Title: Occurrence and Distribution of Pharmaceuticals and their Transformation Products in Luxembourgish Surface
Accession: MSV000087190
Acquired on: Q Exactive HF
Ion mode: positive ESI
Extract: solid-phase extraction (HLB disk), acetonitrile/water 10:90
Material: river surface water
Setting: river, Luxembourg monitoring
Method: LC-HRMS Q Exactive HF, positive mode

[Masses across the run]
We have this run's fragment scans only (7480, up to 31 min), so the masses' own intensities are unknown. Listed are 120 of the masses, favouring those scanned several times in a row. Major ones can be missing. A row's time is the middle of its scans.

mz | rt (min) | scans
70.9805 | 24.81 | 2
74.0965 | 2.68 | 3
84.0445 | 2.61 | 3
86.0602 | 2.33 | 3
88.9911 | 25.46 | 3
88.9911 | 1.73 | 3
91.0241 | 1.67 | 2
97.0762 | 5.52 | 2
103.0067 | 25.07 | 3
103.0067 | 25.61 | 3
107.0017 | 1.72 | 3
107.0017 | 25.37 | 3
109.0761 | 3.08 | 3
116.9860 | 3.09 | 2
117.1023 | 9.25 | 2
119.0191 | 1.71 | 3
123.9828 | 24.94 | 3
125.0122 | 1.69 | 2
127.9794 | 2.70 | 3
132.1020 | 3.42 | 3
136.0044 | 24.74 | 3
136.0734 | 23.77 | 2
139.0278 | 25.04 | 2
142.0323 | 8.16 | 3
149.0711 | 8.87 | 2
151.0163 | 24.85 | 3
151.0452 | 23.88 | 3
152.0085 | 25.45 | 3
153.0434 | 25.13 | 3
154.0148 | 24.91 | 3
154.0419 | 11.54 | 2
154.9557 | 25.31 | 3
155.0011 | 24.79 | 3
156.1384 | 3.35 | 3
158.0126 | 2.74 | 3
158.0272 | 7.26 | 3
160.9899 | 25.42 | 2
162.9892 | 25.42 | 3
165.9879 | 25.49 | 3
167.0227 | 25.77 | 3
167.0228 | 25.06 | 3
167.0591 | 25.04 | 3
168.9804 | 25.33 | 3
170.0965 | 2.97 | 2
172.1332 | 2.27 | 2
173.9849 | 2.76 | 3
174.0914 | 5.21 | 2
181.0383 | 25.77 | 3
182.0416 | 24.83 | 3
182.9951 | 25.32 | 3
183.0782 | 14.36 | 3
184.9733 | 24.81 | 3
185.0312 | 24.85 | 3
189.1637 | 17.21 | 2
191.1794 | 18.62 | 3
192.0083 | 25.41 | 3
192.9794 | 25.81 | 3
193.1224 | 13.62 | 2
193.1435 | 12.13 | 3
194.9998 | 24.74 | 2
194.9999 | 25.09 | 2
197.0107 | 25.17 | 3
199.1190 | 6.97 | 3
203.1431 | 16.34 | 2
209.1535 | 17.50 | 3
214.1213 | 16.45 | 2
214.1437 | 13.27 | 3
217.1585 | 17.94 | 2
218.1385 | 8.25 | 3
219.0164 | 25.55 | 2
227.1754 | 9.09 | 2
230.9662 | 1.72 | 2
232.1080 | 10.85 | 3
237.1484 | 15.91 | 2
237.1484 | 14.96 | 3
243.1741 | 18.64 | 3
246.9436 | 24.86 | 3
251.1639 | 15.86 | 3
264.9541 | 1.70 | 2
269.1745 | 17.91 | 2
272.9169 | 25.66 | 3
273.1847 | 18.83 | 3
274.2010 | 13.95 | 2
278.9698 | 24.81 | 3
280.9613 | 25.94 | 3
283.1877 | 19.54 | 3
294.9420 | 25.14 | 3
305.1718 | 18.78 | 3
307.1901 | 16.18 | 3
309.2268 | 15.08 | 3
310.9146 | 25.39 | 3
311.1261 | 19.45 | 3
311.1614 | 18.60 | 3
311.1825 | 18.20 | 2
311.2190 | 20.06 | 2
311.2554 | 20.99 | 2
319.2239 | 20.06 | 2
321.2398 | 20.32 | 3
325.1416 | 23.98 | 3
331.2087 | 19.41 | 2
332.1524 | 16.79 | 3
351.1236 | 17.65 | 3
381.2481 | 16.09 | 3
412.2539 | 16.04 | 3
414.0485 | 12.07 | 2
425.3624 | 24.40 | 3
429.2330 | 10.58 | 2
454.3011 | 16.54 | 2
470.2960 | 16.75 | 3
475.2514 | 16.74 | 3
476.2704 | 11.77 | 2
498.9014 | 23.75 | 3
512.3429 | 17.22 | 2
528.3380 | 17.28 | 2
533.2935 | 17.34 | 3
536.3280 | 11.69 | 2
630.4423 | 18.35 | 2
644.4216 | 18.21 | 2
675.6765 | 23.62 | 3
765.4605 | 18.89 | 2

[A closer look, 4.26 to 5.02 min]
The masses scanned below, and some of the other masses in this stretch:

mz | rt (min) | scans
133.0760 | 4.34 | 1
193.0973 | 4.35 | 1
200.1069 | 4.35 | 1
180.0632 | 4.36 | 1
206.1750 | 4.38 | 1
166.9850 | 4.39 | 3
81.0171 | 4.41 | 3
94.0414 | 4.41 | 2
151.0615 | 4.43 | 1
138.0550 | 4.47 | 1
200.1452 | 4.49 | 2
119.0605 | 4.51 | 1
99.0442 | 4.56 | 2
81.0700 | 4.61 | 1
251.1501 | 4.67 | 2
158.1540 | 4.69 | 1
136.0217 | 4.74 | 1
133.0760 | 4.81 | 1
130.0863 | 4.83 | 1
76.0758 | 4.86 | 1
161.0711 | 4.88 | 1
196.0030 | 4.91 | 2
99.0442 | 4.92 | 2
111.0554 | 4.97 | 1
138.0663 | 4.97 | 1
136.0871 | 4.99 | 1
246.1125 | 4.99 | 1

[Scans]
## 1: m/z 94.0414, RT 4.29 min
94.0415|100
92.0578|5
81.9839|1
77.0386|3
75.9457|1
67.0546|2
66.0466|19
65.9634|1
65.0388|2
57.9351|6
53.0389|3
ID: Losses from the precursor: CO to 66.0466. By mass alone: 77.0386 C6H5+, 65.0388 C5H5+, 53.0389 C4H5+. No confident formula. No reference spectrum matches.

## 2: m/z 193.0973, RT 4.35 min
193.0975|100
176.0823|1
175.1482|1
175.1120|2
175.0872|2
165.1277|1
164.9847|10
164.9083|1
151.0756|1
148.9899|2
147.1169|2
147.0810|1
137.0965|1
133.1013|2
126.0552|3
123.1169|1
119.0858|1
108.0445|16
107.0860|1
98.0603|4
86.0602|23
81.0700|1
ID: Ion formula C10H13N2O2+; adduct and structure open. Confidence 0.99.
Fragment ions:
  193.0975 precursor
  175.0872 C10H11N2O+ loss of H2O
  126.0552 C6H8NO2+ loss of C4H5N
  119.0858 C9H11+ loss of CH2N2O2
  108.0445 C6H6NO+ loss of C4H7NO
  107.0860 C8H11+ loss of C2H2N2O2
  98.0603 C5H8NO+ loss of C5H5NO
  86.0602 C4H8NO+
  81.0700 C6H9+

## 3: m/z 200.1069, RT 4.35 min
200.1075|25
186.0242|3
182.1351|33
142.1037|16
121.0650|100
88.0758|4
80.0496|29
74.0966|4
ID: C13H14NO+; most likely C13H14NO as [M]+. No structure assigned. Confidence 0.71.
Fragment ions:
  200.1075 precursor
  121.0650 C8H9O+ loss of C5H5N
  80.0496 C5H6N+
Ranked candidates for C13H13NO [M]+:
  4-(2-pyridin-1-ium-1-ylethyl)phenolate, [O-]c1ccc(CC[n+]2ccccc2)cc1 0.16
  something else 0.84

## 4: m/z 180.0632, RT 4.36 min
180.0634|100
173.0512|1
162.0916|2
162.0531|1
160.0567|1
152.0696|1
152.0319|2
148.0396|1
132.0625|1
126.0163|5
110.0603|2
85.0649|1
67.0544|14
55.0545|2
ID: Best ion formula, uncertain: C7H9F3NO+. Confidence 0.54.
Fragment ions:
  180.0634 precursor
  162.0531 C7H7F3N+ loss of H2O
  160.0567 C7H8F2NO+ loss of HF
  152.0319 C5H5F3NO+ loss of C2H4
  132.0625 C6H8F2N+ loss of CHFO
  126.0163 C3H3F3NO+ loss of C4H6
  110.0603 C6H8NO+ loss of CHF3
  85.0649 C5H9O+ loss of C2F3N
  67.0544 C5H7+
  55.0545 C4H7+
Ranked candidates for C7H8F3NO [M+H]+:
  O=C(N1C=CCCC1)C(F)(F)F (in silico) 0.13
  something else 0.87

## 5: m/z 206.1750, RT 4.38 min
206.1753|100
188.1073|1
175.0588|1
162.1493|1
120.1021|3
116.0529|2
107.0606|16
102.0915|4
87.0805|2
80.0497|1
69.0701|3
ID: C10H24NO3+; most likely C10H24NO3 as [M]+. No structure assigned.

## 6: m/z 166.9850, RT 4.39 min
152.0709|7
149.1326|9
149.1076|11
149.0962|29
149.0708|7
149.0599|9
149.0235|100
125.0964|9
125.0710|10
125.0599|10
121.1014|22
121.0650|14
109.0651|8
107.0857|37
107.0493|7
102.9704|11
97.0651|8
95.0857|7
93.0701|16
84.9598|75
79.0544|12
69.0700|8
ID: No confident formula. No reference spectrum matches.

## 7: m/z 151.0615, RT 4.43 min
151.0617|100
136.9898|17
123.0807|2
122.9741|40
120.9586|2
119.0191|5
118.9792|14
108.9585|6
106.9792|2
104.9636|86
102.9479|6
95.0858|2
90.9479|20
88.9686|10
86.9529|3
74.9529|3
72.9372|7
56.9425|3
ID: Best ion formula, uncertain: C6H7N4O+. The call may need more than this one scan. Some main peaks are unassigned, so the spectrum may be mixed.

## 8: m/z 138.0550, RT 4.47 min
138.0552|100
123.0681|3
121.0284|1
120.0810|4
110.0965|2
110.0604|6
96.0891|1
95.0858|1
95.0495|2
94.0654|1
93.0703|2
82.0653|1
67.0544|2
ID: Ion formula C7H8NO2+; adduct and structure open. Confidence 1.00.
Fragment ions:
  138.0552 precursor
  121.0284 C7H5O2+ loss of NH3
  110.0604 C6H8NO+ loss of CO
  95.0495 C6H7O+ loss of HNCO
  94.0654 C6H8N+ loss of CO2
  82.0653 C5H8N+ loss of C2O2
  67.0544 C5H7+ loss of C2HNO2

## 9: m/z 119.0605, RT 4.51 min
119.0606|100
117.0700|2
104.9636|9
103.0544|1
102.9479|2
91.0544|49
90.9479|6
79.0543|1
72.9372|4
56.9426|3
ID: C7H7N2+; most likely C7H6N2 as [M+H]+. No structure assigned.

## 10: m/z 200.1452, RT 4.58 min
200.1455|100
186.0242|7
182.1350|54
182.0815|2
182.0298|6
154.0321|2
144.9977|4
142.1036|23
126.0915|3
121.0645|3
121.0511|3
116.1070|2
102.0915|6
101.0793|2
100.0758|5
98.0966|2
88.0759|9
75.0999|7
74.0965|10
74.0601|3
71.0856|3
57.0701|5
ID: Losses from the precursor: H2O to 182.1350. By mass alone: 74.0965 C4H12N+, 71.0856 C5H11+, 57.0701 C4H9+. No confident formula. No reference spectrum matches.

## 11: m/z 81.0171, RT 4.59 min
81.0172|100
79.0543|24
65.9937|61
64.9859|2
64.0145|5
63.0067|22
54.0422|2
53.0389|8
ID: Losses from the precursor: H2O to 63.0067. No confident formula. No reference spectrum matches.

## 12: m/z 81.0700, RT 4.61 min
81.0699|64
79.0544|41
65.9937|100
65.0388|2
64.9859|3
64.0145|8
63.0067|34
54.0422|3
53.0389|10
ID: Ion formula C6H9+; adduct and structure open. Possibly formed in the source.

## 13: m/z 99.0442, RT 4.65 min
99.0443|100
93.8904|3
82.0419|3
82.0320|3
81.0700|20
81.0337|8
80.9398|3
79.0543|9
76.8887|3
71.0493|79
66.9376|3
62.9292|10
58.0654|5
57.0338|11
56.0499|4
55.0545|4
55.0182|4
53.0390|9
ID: Ion formula C5H7O2+; adduct and structure open. Confidence 1.00.
Fragment ions:
  99.0443 precursor
  81.0337 C5H5O+ loss of H2O
  71.0493 C4H7O+ loss of CO
  57.0338 C3H5O+ loss of C2H2O
  55.0545 C4H7+ loss of CO2
  55.0182 C3H3O+ loss of C2H4O
  53.0390 C4H5+ loss of CH2O2

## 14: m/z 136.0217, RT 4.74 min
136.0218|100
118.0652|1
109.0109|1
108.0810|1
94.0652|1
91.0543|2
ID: Best ion formula, uncertain: C7H6NS+.

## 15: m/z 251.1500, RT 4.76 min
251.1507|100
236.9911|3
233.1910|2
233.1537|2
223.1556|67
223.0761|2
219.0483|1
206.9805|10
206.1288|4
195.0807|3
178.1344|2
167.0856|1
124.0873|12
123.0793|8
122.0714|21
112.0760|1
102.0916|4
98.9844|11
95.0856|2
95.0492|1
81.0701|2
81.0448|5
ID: Losses from the precursor: CO to 223.1556. Ranked ion formulas (unconfirmed): C12H19N4O2+ 0.68. If C12H19N4O2+: peaks explained: 223.1556 C11H19N4O+, 206.1288 C11H16N3O+, 124.0873 C6H10N3+, 122.0714 C6H8N3+, 102.0916 C5H12NO+, 81.0448 C4H5N2+. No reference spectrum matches.

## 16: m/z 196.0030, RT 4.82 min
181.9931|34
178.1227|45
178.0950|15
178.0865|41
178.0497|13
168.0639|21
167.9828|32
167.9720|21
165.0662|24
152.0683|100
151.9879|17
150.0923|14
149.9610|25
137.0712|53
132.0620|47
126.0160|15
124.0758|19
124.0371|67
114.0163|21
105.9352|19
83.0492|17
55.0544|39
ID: Reads as iron adduct ion (FeC4H12O5+). This scan alone may not settle the call. Confidence 0.95.

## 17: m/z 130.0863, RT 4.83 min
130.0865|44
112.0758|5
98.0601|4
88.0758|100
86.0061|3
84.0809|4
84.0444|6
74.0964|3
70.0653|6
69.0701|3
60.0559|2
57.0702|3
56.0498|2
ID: C6H12NO2+; most likely C6H11NO2 as [M+H]+. No structure assigned. Confidence 0.71.
Fragment ions:
  130.0865 precursor
  112.0758 C6H10NO+ loss of H2O
  88.0758 C4H10NO+ loss of C2H2O
  84.0809 C5H10N+ loss of CH2O2
  84.0444 C4H6NO+ loss of C2H6O
  70.0653 C4H8N+ loss of C2H4O2

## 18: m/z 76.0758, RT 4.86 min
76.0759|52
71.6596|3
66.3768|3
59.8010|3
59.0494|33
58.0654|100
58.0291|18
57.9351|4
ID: C3H10NO+; most likely C3H9NO as [M+H]+. No structure assigned. Confidence 0.97.
Fragment ions:
  76.0759 precursor
  59.0494 C3H7O+ loss of NH3
  58.0654 C3H8N+ loss of H2O
Ranked candidates for C3H9NO [M+H]+:
  Alaninol, CC(N)CO 0.34
  3-Amino-1-propanol, NCCCO 0.06
  1-Amino-2-propanol, CC(O)CN 0.04
  something else 0.56

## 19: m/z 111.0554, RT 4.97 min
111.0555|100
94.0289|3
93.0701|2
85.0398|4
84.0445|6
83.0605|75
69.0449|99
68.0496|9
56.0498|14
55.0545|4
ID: Ion formula C5H7N2O+; adduct and structure open. Confidence 1.00.
Fragment ions:
  111.0555 precursor
  84.0445 C4H6NO+ loss of HCN
  83.0605 C4H7N2+ loss of CO
  69.0449 C3H5N2+ loss of C2H2O
  68.0496 C4H6N+ loss of HNCO
  56.0498 C3H6N+ loss of C2HNO
  55.0545 C4H7+ loss of CN2O

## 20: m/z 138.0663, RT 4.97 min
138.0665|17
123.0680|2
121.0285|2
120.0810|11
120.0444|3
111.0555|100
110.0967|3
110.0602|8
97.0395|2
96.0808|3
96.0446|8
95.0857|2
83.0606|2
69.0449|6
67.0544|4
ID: Ion formula C6H8N3O+; adduct and structure open. Confidence 1.00.
Fragment ions:
  138.0665 precursor
  111.0555 C5H7N2O+ loss of HCN
  96.0446 C5H6NO+ loss of CH2N2
  69.0449 C3H5N2+ loss of C3H3NO

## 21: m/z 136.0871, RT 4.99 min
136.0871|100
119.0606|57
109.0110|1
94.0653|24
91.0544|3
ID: Ion formula C7H10N3+; adduct and structure open. Confidence 1.00.
Fragment ions:
  136.0871 precursor
  119.0606 C7H7N2+ loss of NH3
  94.0653 C6H8N+ loss of CH2N2

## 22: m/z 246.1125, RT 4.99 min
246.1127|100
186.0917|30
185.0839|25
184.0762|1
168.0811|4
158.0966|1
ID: Ion formula C14H16NO3+; adduct and structure open. Confidence 0.99.
Fragment ions:
  246.1127 precursor
  186.0917 C12H12NO+ loss of C2H4O2
  185.0839 C12H11NO+•
  168.0811 C12H10N+ loss of C2H6O3
  158.0966 C11H12N+ loss of C3H4O3

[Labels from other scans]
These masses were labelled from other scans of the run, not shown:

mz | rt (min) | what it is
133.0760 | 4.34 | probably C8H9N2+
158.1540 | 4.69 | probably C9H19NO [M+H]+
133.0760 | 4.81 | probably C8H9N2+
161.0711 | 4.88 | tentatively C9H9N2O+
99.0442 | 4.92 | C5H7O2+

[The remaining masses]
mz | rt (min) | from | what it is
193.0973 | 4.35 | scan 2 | C10H13N2O2+
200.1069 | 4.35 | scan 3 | probably C13H14NO [M]+
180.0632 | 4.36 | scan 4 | tentatively C7H9F3NO+
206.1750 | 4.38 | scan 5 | probably C10H24NO3 [M]+
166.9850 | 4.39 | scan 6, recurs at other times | unlabelled (perhaps background, or a peak's tail)
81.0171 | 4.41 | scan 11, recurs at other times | unlabelled (perhaps background, or a peak's tail)
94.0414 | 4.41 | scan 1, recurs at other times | unlabelled (perhaps background, or a peak's tail)
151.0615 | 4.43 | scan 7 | tentatively C6H7N4O+ (the spectrum may be mixed)
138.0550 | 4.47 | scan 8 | C7H8NO2+
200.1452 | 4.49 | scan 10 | unlabelled
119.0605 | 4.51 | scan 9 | probably C7H6N2 [M+H]+
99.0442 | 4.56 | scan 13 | C5H7O2+
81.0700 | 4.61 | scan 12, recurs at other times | probably C6H9+ (perhaps background, or a peak's tail)
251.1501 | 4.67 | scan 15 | unlabelled
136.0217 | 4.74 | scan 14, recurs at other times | tentatively C7H6NS+ (perhaps background, or a peak's tail)
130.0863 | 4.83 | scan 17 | probably C6H11NO2 [M+H]+
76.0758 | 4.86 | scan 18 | probably C3H9NO [M+H]+
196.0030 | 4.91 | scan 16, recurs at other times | probably an iron adduct ion (perhaps background, or a peak's tail)
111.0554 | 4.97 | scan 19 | C5H7N2O+
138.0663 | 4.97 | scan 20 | C6H8N3O+
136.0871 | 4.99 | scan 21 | C7H10N3+
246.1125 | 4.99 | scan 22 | C14H16NO3+